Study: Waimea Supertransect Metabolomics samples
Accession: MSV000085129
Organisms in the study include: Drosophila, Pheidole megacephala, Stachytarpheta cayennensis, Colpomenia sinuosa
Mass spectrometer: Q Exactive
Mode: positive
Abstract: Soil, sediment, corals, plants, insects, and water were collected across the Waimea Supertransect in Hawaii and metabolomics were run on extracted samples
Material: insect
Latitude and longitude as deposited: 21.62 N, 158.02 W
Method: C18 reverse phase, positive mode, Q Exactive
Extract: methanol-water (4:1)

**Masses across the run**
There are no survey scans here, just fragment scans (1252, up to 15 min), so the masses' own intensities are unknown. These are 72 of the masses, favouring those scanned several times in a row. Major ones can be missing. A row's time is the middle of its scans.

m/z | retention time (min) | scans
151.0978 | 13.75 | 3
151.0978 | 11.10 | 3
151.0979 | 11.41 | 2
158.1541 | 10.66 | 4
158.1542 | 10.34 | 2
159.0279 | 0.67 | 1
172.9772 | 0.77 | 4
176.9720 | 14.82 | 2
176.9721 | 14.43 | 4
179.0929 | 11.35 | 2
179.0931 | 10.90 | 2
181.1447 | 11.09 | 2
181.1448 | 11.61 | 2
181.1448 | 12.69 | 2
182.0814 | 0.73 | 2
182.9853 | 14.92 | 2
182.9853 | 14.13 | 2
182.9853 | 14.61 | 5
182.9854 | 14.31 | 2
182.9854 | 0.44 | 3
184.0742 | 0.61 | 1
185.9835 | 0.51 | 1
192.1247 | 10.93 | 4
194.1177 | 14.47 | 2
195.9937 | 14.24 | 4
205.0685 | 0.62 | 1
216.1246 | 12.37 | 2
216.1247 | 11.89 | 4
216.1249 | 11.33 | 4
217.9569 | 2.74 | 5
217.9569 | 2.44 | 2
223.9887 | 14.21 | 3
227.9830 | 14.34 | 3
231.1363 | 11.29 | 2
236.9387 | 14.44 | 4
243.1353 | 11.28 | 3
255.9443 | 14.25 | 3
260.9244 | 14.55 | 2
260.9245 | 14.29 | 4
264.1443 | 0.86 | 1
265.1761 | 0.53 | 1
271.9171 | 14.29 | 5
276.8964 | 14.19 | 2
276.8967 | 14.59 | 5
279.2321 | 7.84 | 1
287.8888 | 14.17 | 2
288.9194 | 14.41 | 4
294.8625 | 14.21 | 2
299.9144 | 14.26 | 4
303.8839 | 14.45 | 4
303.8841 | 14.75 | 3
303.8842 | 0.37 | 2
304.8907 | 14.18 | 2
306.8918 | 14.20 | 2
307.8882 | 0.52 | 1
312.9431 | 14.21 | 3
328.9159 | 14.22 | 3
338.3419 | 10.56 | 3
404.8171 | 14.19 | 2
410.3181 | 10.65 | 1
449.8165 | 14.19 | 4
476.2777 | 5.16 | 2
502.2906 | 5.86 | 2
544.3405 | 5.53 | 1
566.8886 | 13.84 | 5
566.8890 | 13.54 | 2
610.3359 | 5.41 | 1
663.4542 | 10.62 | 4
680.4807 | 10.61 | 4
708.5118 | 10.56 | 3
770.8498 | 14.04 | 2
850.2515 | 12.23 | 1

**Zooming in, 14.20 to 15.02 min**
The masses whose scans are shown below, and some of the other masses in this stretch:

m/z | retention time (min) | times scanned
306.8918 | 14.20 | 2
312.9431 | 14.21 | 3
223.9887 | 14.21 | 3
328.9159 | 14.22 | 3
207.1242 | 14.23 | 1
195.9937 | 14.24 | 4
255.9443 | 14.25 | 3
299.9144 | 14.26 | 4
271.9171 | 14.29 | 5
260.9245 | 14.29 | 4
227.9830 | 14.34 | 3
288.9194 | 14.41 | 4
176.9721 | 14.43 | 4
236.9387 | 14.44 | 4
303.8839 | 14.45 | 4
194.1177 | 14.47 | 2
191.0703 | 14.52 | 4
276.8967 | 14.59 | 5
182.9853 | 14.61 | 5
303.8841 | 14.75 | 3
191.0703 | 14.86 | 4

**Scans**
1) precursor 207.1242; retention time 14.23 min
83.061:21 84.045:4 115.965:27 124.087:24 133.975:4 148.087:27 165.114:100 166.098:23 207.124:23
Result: The ion is C10H15N4O+.
Fragment ions:
  83.061 = C4H7N2+
  84.045 = C4H6NO+
  124.087 = C6H10N3+
  148.087 = C8H10N3+
  165.114 = C8H13N4+
  166.098 = C8H12N3O+
  207.124 = C10H15N4O+ precursor

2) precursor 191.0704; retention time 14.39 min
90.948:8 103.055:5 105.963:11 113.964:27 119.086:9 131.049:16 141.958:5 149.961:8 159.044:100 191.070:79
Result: The ion is C11H11O3+.
Fragment ions:
  103.055 = C8H7+
  119.086 = C9H11+
  131.049 = C9H7O+
  159.044 = C10H7O2+
  191.070 = C11H11O3+ precursor

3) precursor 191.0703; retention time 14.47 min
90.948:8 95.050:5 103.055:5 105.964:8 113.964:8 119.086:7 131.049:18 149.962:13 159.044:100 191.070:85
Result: The ion is C11H11O3+.
Fragment ions:
  95.050 = C6H7O+
  103.055 = C8H7+
  119.086 = C9H11+
  131.049 = C9H7O+
  159.044 = C10H7O2+
  191.070 = C11H11O3+ precursor

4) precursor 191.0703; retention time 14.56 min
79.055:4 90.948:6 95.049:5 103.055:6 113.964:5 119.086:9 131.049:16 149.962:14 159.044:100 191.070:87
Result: The ion is C11H11O3+.
Fragment ions:
  79.055 = C6H7+
  95.049 = C6H7O+
  103.055 = C8H7+
  119.086 = C9H11+
  131.049 = C9H7O+
  159.044 = C10H7O2+
  191.070 = C11H11O3+ precursor

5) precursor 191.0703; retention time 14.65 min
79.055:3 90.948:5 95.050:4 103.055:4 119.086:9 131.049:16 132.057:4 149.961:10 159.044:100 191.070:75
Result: The ion is C11H11O3+.
Fragment ions:
  103.055 = C8H7+
  119.086 = C9H11+
  131.049 = C9H7O+
  159.044 = C10H7O2+
  191.070 = C11H11O3+ precursor

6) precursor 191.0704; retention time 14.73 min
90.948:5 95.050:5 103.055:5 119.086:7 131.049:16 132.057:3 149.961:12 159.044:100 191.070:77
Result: The ion is C11H11O3+.
Fragment ions:
  95.050 = C6H7O+
  103.055 = C8H7+
  119.086 = C9H11+
  131.049 = C9H7O+
  159.044 = C10H7O2+
  191.070 = C11H11O3+ precursor

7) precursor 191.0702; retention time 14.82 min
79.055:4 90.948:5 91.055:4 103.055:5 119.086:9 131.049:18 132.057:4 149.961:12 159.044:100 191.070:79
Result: The ion is C11H11O3+.
Fragment ions:
  103.055 = C8H7+
  119.086 = C9H11+
  131.049 = C9H7O+
  159.044 = C10H7O2+
  191.070 = C11H11O3+ precursor

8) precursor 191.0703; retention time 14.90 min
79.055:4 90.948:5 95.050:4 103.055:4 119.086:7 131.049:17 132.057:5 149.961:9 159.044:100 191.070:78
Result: The ion is C11H11O3+.
Fragment ions:
  79.055 = C6H7+
  95.050 = C6H7O+
  103.055 = C8H7+
  119.086 = C9H11+
  131.049 = C9H7O+
  159.044 = C10H7O2+
  191.070 = C11H11O3+ precursor

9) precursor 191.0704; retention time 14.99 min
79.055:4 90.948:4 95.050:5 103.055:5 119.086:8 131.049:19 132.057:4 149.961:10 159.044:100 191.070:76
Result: The ion is C11H11O3+.
Fragment ions:
  95.050 = C6H7O+
  103.055 = C8H7+
  119.086 = C9H11+
  131.049 = C9H7O+
  159.044 = C10H7O2+
  191.070 = C11H11O3+ precursor

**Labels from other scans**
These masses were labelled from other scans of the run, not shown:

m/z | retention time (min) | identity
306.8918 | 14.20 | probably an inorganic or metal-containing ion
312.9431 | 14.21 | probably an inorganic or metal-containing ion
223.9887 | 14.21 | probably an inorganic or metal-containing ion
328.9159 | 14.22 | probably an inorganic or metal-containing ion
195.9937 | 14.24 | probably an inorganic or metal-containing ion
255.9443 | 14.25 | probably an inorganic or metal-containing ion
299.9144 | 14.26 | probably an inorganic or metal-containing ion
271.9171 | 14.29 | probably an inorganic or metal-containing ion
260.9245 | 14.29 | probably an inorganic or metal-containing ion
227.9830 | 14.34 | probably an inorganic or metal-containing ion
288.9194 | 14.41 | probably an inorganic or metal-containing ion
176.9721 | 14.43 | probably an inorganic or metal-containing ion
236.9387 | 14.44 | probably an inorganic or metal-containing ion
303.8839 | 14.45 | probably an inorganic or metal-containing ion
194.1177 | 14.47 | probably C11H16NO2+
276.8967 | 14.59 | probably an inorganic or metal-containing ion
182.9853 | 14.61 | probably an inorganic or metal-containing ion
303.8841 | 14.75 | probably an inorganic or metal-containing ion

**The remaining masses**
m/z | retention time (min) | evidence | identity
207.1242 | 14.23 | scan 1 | C10H15N4O+
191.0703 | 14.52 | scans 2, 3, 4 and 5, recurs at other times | C11H11O3+ (perhaps background, or a peak's tail)
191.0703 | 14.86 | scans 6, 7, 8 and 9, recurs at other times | C11H11O3+ (perhaps background, or a peak's tail)